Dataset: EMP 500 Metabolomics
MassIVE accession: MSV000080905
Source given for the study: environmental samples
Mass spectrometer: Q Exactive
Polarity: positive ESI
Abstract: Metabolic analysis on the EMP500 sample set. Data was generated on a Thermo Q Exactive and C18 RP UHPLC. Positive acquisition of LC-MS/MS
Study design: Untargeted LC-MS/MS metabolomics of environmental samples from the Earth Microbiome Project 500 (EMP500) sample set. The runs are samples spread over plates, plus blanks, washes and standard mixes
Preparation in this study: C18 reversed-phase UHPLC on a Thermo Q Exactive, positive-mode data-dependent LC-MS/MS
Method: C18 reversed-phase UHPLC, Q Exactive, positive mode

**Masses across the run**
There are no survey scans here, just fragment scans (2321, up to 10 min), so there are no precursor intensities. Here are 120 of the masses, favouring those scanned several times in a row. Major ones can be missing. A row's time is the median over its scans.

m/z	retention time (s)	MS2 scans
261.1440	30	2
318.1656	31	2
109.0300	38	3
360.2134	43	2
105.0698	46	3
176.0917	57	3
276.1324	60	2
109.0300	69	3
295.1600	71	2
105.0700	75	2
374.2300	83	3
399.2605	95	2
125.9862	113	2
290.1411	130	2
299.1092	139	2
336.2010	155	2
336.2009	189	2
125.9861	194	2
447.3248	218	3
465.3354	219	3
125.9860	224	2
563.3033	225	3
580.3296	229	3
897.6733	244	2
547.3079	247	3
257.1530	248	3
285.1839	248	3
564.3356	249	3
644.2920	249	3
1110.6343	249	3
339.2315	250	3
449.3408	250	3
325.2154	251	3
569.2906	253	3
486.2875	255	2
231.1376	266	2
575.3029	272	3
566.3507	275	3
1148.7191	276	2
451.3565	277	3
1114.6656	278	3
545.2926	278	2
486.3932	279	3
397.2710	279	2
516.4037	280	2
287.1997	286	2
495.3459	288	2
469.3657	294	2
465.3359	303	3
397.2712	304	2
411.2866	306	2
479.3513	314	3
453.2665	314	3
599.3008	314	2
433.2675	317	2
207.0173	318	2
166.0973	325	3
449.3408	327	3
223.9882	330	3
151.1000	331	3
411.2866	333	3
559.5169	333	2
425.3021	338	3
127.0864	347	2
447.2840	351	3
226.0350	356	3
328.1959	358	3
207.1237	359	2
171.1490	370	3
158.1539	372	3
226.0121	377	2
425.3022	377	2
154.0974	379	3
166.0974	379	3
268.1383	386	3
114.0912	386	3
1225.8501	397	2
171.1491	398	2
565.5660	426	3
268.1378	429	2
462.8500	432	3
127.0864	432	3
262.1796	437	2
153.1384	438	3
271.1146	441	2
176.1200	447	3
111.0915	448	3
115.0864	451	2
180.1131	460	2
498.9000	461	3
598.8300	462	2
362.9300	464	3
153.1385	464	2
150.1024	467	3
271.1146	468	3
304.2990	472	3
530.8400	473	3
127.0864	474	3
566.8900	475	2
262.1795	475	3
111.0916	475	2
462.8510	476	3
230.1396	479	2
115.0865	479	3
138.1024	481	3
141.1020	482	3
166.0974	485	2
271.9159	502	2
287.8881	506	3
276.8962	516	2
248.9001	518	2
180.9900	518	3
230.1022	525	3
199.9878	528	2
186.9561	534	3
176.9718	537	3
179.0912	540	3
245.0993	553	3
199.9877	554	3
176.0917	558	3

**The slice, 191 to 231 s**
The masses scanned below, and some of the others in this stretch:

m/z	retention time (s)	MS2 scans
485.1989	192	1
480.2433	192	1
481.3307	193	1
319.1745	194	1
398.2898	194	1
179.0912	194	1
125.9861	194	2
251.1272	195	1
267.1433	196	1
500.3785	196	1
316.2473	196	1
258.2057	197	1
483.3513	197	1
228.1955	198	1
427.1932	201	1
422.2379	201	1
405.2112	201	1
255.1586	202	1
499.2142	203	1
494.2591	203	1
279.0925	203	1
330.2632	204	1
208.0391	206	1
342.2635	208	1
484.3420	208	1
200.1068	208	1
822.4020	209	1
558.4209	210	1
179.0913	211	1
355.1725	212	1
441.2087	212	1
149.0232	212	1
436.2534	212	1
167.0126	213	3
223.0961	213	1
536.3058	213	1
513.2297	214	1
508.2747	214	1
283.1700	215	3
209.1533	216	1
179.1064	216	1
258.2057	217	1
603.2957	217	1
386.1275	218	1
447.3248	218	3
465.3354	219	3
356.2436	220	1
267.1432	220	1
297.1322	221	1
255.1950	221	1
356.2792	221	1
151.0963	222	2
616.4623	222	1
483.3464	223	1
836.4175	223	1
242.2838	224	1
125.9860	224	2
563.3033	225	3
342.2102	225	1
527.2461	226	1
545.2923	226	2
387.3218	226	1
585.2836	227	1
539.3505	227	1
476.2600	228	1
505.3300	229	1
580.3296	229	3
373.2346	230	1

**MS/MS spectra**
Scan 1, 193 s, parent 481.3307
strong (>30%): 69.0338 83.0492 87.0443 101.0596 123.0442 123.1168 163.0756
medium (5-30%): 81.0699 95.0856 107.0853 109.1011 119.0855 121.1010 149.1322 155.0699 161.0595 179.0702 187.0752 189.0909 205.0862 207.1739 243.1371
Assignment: C31H45O4+ fits the precursor's mass; [M+H]+ of C31H44O4. Structure not assigned.
Peaks: 69.0338 C4H5O+; 81.0699 C6H9+; 83.0492 C5H7O+; 87.0443 C4H7O2+; 95.0856 C7H11+; 101.0596 C5H9O2+; 107.0853 C8H11+; 109.1011 C8H13+; 119.0855 C9H11+; 121.1010 C9H13+; 123.0442 C7H7O2+; 123.1168 C9H15+; 149.1322 C11H17+; 155.0699 C8H11O3+; 161.0595 C10H9O2+; 163.0756 C10H11O2+; 179.0702 C10H11O3+; 187.0752 C12H11O2+; 189.0909 C12H13O2+; 205.0862 C12H13O3+; 207.1739 C14H23O+; 243.1371 C16H19O2+

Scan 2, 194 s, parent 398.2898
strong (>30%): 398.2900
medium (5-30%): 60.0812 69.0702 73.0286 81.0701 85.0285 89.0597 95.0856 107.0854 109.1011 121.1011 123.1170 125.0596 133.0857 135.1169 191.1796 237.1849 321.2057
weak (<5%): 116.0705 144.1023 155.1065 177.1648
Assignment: Level 3: CAR 15:2;O | C22H39NO5 | [M+H]+.
Peaks: 60.0812 C3H10N+; 69.0702 C5H9+; 73.0286 C3H5O2+; 81.0701 C6H9+; 85.0285 C4H5O2+; 95.0856 C7H11+; 107.0854 C8H11+; 109.1011 C8H13+; 116.0705 C5H10NO2+; 121.1011 C9H13+; 123.1170 C9H15+; 125.0596 C7H9O2+; 135.1169 C10H15+; 144.1023 C7H14NO2+; 155.1065 C9H15O2+; 191.1796 C14H23+; 237.1849 C15H25O2+; 321.2057 C19H29O4+; 398.2900 precursor

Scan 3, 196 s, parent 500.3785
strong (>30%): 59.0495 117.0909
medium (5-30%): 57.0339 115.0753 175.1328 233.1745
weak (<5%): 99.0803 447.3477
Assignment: Likely PPG (8), CC(O)COC(C)COC(C)COC(C)COC(C)COC(C)COC(C)COC(C)CO (C24H50O9, [M+NH4]+). (p = 0.72). Likely class: Organooxygen compounds.
Structure candidates for C24H50O9 [M+NH4]+, most likely first: PPG (8), CC(O)COC(C)COC(C)COC(C)COC(C)COC(C)COC(C)COC(C)CO, p=72%; CC(O)COC(C)COC(C)COC(C)COCC(C)OCC(C)OCC(C)OCC(C)O, p=6%; something else, p=22%
Peaks: 57.0339 C3H5O+; 59.0495 C3H7O+; 115.0753 C6H11O2+; 117.0909 C6H13O2+; 175.1328 C9H19O3+; 233.1745 C12H25O4+

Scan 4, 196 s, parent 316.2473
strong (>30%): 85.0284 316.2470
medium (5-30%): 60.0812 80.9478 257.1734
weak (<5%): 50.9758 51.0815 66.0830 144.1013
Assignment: [M+H]+ of CAR 10:0, C17H33NO4 (rule-based lipid annotation).
Peaks: 60.0812 C3H10N+; 85.0284 C4H5O2+; 257.1734 C14H25O4+ loss of C3H9N; 316.2470 precursor

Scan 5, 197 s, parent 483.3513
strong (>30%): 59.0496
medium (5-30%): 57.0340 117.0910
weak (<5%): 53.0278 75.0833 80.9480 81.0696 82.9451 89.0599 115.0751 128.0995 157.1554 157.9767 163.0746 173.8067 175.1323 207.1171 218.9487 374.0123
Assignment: Appears at about the same time as scan 3, and the two masses fit one molecule, C24H50O9, as [M+NH4]+ there and [M+H]+ here. [M+H]+ of C24H50O9. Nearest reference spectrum PPG (8), CC(O)COC(C)COC(C)COC(C)COC(C)COC(C)COC(C)COC(C)CO; the fit is partial, so an isomer is as likely.
Peaks: 57.0340 C3H5O+; 59.0496 C3H7O+; 115.0751 C6H11O2+; 117.0910 C6H13O2+; 175.1323 C9H19O3+

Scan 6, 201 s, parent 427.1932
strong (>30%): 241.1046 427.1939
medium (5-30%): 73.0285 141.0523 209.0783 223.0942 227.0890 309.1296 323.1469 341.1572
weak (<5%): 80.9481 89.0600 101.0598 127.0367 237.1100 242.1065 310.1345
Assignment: C19H32NaO9+; most likely C19H32O9 as [M+Na]+. No structure assigned. (p = 0.96).
Peaks: 73.0285 C3H5O2+; 101.0598 C5H9O2+; 141.0523 C5H10NaO3+; 209.0783 C9H14NaO4+; 223.0942 C10H16NaO4+; 227.0890 C9H16NaO5+; 237.1100 C11H18NaO4+; 241.1046 C10H18NaO5+; 309.1296 C14H22NaO6+; 323.1469 C15H24NaO6+; 341.1572 C15H26NaO7+ loss of C4H6O2; 427.1939 precursor

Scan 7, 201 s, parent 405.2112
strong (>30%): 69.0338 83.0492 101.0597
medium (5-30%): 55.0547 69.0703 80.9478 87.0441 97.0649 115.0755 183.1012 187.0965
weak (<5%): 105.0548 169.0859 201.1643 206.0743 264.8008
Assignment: Appears at about the same time as scan 6, and the two masses fit one molecule, C19H32O9, as [M+Na]+ there and [M+H]+ here. That would make the ion C19H33O9+.
Peaks: 55.0547 C4H7+; 69.0338 C4H5O+; 69.0703 C5H9+; 83.0492 C5H7O+; 87.0441 C4H7O2+; 97.0649 C6H9O+; 101.0597 C5H9O2+; 115.0755 C6H11O2+; 169.0859 C9H13O3+; 183.1012 C10H15O3+; 187.0965 C9H15O4+

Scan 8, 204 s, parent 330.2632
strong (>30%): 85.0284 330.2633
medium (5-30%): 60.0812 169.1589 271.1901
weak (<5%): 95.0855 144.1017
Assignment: Level 3: CAR 11:0 | C18H35NO4 | [M+H]+. The spectrum gives chain length, not branching or attachment site.
Peaks: 60.0812 C3H10N+; 85.0284 C4H5O2+; 169.1589 C11H21O+; 271.1901 C15H27O4+ loss of C3H9N; 330.2633 precursor

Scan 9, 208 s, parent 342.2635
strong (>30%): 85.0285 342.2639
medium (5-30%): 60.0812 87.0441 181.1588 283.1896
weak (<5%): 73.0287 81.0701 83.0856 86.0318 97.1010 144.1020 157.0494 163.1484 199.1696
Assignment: CAR 12:1, C19H35NO4, [M+H]+; acylcarnitine by its class-specific fragments. The chain is known only by its carbons and double bonds.
Peaks: 60.0812 C3H10N+; 85.0285 C4H5O2+; 87.0441 C4H7O2+; 181.1588 C12H21O+; 283.1896 C16H27O4+ loss of C3H9N; 342.2639 precursor

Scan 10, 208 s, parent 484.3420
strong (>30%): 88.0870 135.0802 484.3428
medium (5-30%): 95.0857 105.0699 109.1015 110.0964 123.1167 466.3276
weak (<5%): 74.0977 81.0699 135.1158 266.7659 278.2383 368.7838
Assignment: Ion formula probably C30H46NO4+. This scan alone may not settle the call. (p = 0.87).
Peaks: 81.0699 C6H9+; 95.0857 C7H11+; 105.0699 C8H9+; 109.1015 C8H13+; 110.0964 C7H12N+; 123.1167 C9H15+; 135.0802 C9H11O+; 484.3428 precursor

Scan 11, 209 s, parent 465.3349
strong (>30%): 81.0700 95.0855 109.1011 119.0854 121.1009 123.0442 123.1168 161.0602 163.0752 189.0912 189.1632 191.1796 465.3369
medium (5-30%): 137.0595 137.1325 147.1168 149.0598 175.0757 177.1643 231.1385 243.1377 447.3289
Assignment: Ion formula C31H45O3+; adduct and structure open. (p = 0.99).
Peaks: 81.0700 C6H9+; 95.0855 C7H11+; 109.1011 C8H13+; 119.0854 C9H11+; 121.1009 C9H13+; 123.0442 C7H7O2+; 123.1168 C9H15+; 137.0595 C8H9O2+; 137.1325 C10H17+; 147.1168 C11H15+; 149.0598 C9H9O2+; 161.0602 C10H9O2+; 163.0752 C10H11O2+; 175.0757 C11H11O2+; 177.1643 C13H21+; 189.0912 C12H13O2+; 189.1632 C14H21+; 191.1796 C14H23+; 231.1385 C15H19O2+; 243.1377 C16H19O2+; 465.3369 precursor

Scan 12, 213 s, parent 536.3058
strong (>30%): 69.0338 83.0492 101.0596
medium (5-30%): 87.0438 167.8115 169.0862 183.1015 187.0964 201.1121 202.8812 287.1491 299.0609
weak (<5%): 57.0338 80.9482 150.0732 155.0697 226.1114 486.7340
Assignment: C25H46NO11+; most likely C25H42O11 as [M+NH4]+. No structure assigned. (p = 0.93).
Peaks: 57.0338 C3H5O+; 69.0338 C4H5O+; 83.0492 C5H7O+; 87.0438 C4H7O2+; 101.0596 C5H9O2+; 155.0697 C8H11O3+; 169.0862 C9H13O3+; 183.1015 C10H15O3+; 187.0964 C9H15O4+; 201.1121 C10H17O4+; 287.1491 C14H23O6+; 299.0609 C9H15O11+

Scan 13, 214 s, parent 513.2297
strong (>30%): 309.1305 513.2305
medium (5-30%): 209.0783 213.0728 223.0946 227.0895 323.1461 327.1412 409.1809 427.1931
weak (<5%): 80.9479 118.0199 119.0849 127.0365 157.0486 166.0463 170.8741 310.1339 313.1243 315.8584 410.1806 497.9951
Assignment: C23H38NaO11+; most likely C23H38O11 as [M+Na]+. No structure assigned. (p = 0.92).
Peaks: 119.0849 C9H11+; 127.0365 C4H8NaO3+; 157.0486 C7H9O4+; 209.0783 C9H14NaO4+; 213.0728 C8H14NaO5+; 223.0946 C10H16NaO4+; 227.0895 C9H16NaO5+; 309.1305 C14H22NaO6+; 313.1243 C13H22NaO7+; 323.1461 C15H24NaO6+; 327.1412 C14H24NaO7+; 427.1931 C19H32NaO9+ loss of C4H6O2; 513.2305 precursor

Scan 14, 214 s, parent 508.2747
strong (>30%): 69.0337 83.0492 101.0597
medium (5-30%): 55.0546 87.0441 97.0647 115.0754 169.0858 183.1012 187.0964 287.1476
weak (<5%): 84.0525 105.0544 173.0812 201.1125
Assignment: Comes out with scan 13, and the two masses fit one molecule, C23H38O11, as [M+Na]+ there and [M+NH4]+ here. So this ion is probably C23H42NO11+.
Peaks: 55.0546 C4H7+; 69.0337 C4H5O+; 83.0492 C5H7O+; 87.0441 C4H7O2+; 97.0647 C6H9O+; 101.0597 C5H9O2+; 115.0754 C6H11O2+; 169.0858 C9H13O3+; 183.1012 C10H15O3+; 187.0964 C9H15O4+; 201.1125 C10H17O4+; 287.1476 C14H23O6+

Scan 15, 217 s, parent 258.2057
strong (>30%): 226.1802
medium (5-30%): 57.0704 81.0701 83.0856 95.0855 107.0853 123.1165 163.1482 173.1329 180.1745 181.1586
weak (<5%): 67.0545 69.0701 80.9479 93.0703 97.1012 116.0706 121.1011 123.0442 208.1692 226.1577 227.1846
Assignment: Ion formula C14H28NO3+; adduct and structure open. (p = 1.00). Likely class: Fatty Acyls.
Peaks: 57.0704 C4H9+; 67.0545 C5H7+; 81.0701 C6H9+; 83.0856 C6H11+; 95.0855 C7H11+; 97.1012 C7H13+; 107.0853 C8H11+; 116.0706 C5H10NO2+; 123.0442 C7H7O2+; 123.1165 C9H15+; 163.1482 C12H19+; 173.1329 C13H17+; 180.1745 C12H22N+ loss of C2H6O3; 181.1586 C12H21O+ loss of C2H7NO2; 226.1802 C13H24NO2+ loss of CH4O

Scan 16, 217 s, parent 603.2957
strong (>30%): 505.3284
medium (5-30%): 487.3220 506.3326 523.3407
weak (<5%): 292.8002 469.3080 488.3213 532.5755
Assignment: Ion formula probably C31H48NaO8S+. (p = 0.79).
Peaks: 505.3284 C31H46NaO4+ loss of H2O4S; 523.3407 C31H48NaO5+ loss of SO3

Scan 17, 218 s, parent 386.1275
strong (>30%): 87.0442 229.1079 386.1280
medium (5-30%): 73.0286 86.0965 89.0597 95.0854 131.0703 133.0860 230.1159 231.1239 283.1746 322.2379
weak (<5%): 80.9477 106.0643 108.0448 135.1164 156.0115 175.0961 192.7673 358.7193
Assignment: C18H20N5O3S+; most likely C18H19N5O3S as [M+H]+. No structure assigned. (p = 0.92).
Peaks: 73.0286 C3H5O2+; 86.0965 C5H12N+; 87.0442 C4H7O2+; 95.0854 C7H11+; 106.0643 C7H8N+; 108.0448 C6H6NO+; 131.0703 C6H11O3+; 135.1164 C10H15+; 156.0115 C6H6NO2S+; 229.1079 C12H13N4O+; 230.1159 C12H14N4O+•; 231.1239 C12H15N4O+; 386.1280 precursor

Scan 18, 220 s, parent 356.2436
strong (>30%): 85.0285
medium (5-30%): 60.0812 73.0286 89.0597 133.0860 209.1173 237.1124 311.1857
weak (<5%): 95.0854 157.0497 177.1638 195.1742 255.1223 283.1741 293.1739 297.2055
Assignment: Lipid: CAR 12:2;O (C19H33NO5, [M+H]+).
Peaks: 60.0812 C3H10N+; 73.0286 C3H5O2+; 85.0285 C4H5O2+; 157.0497 C7H9O4+; 177.1638 C13H21+; 195.1742 C13H23O+; 209.1173 C12H17O3+; 255.1223 C13H19O5+; 297.2055 C17H29O4+ loss of C2H5NO; 311.1857 C17H27O5+ loss of C2H7N

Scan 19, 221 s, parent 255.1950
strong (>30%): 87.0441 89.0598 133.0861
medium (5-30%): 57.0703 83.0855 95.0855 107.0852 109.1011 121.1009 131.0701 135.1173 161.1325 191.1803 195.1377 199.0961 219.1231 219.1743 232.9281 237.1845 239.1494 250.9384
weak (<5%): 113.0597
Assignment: Ion formula C15H27O3+; adduct and structure open. (p = 1.00).
Peaks: 57.0703 C4H9+; 83.0855 C6H11+; 87.0441 C4H7O2+; 95.0855 C7H11+; 107.0852 C8H11+; 109.1011 C8H13+; 113.0597 C6H9O2+; 121.1009 C9H13+; 131.0701 C6H11O3+; 135.1173 C10H15+; 161.1325 C12H17+; 191.1803 C14H23+ loss of CH2O2 + H2O; 195.1377 C12H19O2+ loss of C3H8O; 219.1743 C15H23O+ loss of 2 H2O; 237.1845 C15H25O2+ loss of H2O

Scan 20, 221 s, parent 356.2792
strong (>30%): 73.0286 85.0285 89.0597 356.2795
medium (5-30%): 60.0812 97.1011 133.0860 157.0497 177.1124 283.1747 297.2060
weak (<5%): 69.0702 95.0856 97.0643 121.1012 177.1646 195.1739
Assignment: acylcarnitine; CAR 13:1; C20H37NO4; [M+H]+. The chain is known only by its carbons and double bonds.
Peaks: 60.0812 C3H10N+; 73.0286 C3H5O2+; 85.0285 C4H5O2+; 97.1011 C7H13+; 157.0497 C7H9O4+; 297.2060 C17H29O4+ loss of C3H9N; 356.2795 precursor

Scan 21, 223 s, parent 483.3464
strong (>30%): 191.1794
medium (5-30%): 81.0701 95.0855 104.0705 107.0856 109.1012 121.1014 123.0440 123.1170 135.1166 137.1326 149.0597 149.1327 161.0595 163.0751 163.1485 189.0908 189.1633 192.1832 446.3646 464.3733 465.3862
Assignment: Ion formula C31H47O4+; adduct and structure open. (p = 0.98). Likely class: Prenol lipids.
Peaks: 81.0701 C6H9+; 95.0855 C7H11+; 107.0856 C8H11+; 109.1012 C8H13+; 121.1014 C9H13+; 123.0440 C7H7O2+; 123.1170 C9H15+; 135.1166 C10H15+; 137.1326 C10H17+; 149.0597 C9H9O2+; 149.1327 C11H17+; 161.0595 C10H9O2+; 163.0751 C10H11O2+; 163.1485 C12H19+; 189.0908 C12H13O2+; 189.1633 C14H21+; 191.1794 C14H23+

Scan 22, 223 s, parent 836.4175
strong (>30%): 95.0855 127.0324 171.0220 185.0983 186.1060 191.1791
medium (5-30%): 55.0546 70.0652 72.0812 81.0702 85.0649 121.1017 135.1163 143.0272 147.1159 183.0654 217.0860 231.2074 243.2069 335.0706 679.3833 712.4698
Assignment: Low-mass fragments fit 135.1163 C10H15+, 121.1017 C9H13+, 95.0855 C7H11+, 85.0649 C5H9O+, 81.0702 C6H9+, 72.0812 C4H10N+, 70.0652 C4H8N+, 55.0546 C4H7+.

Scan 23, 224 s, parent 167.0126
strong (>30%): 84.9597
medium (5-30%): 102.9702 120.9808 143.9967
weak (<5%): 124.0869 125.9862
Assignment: Reads as inorganic or metal-containing ion. (p = 0.80)

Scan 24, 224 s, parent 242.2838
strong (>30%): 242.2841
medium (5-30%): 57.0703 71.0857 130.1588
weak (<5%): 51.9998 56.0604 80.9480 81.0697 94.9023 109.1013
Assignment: Ion formula C16H36N+; adduct and structure open. (p = 1.00).
Peaks: 57.0703 C4H9+; 71.0857 C5H11+; 130.1588 C8H20N+; 242.2841 precursor

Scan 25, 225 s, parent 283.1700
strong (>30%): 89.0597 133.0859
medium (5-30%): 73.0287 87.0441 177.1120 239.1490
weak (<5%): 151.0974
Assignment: Low-mass fragments fit 133.0859 C6H13O3+, 89.0597 C4H9O2+, 87.0441 C4H7O2+, 73.0287 C3H5O2+. Commonly read as 133.0859 (polyethylene glycol unit), 89.0597 (polyethylene glycol unit), though other structures fit.

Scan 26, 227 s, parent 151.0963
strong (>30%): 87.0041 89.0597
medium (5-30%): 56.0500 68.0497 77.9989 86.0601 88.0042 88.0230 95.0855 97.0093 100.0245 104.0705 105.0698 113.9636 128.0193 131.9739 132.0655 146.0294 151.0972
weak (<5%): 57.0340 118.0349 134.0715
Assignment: [M+H]+ of C6H14O4; best candidate, uncertain: Triethylene glycol, OCCOCCOCCO. Much of the strong signal is not assigned to this ion.

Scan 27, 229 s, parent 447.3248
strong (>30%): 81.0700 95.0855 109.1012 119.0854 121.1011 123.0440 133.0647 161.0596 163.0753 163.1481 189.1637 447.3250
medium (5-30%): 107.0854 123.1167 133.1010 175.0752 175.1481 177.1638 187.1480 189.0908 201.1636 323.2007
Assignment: Formula candidates: C31H43O2+, score 0.85. Under C31H43O2+: assigned product ions: 323.2007 C22H27O2+, 201.1636 C15H21+, 189.1637 C14H21+, 189.0908 C12H13O2+, 187.1480 C14H19+, 177.1638 C13H21+, 175.1481 C13H19+, 175.0752 C11H11O2+, 163.1481 C12H19+, 163.0753 C10H11O2+, 161.0596 C10H9O2+, 133.1010 C10H13+, 133.0647 C9H9O+, 123.1167 C9H15+, 123.0440 C7H7O2+, 121.1011 C9H13+, 119.0854 C9H11+, 109.1012 C8H13+, 107.0854 C8H11+, 95.0855 C7H11+, 81.0700 C6H9+.

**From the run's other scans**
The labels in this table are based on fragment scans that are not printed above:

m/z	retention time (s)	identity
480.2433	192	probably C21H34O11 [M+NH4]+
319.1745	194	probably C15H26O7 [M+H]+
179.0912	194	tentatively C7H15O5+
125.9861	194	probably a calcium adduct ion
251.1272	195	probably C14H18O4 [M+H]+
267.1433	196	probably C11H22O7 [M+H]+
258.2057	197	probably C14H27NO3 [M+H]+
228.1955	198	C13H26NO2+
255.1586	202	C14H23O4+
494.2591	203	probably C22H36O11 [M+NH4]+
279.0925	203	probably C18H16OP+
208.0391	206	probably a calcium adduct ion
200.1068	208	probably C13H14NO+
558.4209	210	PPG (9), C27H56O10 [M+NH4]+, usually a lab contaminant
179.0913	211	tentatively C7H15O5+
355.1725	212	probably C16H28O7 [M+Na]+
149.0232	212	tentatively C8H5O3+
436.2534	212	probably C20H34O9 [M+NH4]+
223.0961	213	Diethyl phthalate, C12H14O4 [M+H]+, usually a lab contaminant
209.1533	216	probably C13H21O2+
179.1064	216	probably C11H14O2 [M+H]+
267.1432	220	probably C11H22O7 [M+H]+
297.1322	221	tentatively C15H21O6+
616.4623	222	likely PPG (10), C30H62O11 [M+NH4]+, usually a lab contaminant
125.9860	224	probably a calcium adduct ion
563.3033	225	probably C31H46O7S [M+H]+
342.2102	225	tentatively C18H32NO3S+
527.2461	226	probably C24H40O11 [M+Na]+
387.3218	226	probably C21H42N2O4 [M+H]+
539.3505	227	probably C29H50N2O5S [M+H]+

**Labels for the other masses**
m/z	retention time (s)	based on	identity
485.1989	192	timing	probably [M+Na]+ of the molecule that gives 480.2433 (C21H34O11)
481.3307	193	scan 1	probably C31H44O4 [M+H]+
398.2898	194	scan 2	CAR 15:2;O, C22H39NO5 [M+H]+
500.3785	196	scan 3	likely PPG (8), C24H50O9 [M+NH4]+, usually a lab contaminant
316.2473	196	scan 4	CAR 10:0, C17H33NO4 [M+H]+
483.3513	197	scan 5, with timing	probably [M+H]+ of the molecule that gives 500.3785 (likely PPG (8)), usually a lab contaminant
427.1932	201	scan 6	probably C19H32O9 [M+Na]+
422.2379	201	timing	probably [M+NH4]+ of the molecule that gives 427.1932 (C19H32O9)
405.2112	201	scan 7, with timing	probably [M+H]+ of the molecule that gives 427.1932 (C19H32O9)
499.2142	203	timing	probably [M+Na]+ of the molecule that gives 494.2591 (C22H36O11)
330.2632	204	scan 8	CAR 11:0, C18H35NO4 [M+H]+
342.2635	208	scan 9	CAR 12:1, C19H35NO4 [M+H]+
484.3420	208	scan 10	tentatively C30H46NO4+
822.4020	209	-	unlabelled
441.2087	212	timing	probably [M+Na]+ of the molecule that gives 436.2534 (C20H34O9)
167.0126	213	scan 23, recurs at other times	probably an inorganic or metal-containing ion (perhaps background, or a peak's tail)
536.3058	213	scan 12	probably C25H42O11 [M+NH4]+
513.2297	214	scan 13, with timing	probably [M+Na]+ of the molecule that gives 508.2747 (C23H38O11)
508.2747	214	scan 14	probably C23H38O11 [M+NH4]+
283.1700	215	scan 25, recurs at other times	unlabelled (perhaps background, or a peak's tail)
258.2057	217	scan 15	C14H28NO3+
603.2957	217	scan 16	tentatively C31H48NaO8S+
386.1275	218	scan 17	probably C18H19N5O3S [M+H]+
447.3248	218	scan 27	unlabelled
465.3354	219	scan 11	C31H45O3+
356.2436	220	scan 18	CAR 12:2;O, C19H33NO5 [M+H]+
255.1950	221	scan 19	C15H27O3+
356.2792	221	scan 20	CAR 13:1, C20H37NO4 [M+H]+
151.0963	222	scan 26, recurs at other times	tentatively Triethylene glycol, C6H14O4 [M+H]+ (the spectrum may be mixed), usually a lab contaminant (perhaps background, or a peak's tail)
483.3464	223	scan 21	C31H47O4+
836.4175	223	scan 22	unlabelled
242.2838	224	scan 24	C16H36N+
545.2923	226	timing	probably [M+H-H2O]+ of the molecule that gives 563.3033 (C31H46O7S)
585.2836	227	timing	probably [M+Na]+ of the molecule that gives 563.3033 (C31H46O7S)
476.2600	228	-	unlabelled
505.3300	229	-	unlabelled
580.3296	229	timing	probably [M+NH4]+ of the molecule that gives 563.3033 (C31H46O7S)
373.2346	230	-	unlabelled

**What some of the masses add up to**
- At 192 s, 2 masses probably come from one molecule, C21H34O11: 480.2433 [M+NH4]+ and 485.1989 [M+Na]+.
- At 196 s, 2 masses probably come from one molecule, likely PPG (8) (C24H50O9), usually a lab contaminant: 500.3785 [M+NH4]+ and 483.3513 [M+H]+.
- At 201 s, 3 masses probably come from one molecule, C19H32O9: 427.1932 [M+Na]+, 405.2112 [M+H]+ and 422.2379 [M+NH4]+.
- At 203 s, 2 masses probably come from one molecule, C22H36O11: 494.2591 [M+NH4]+ and 499.2142 [M+Na]+.
- At 212 s, 2 masses probably come from one molecule, C20H34O9: 436.2534 [M+NH4]+ and 441.2087 [M+Na]+.
- At 214 s, 2 masses probably come from one molecule, C23H38O11: 508.2747 [M+NH4]+ and 513.2297 [M+Na]+.
- At 225 s, 4 masses probably come from one molecule, C31H46O7S: 563.3033 [M+H]+, 585.2836 [M+Na]+, 580.3296 [M+NH4]+ and 545.2923 [M+H-H2O]+.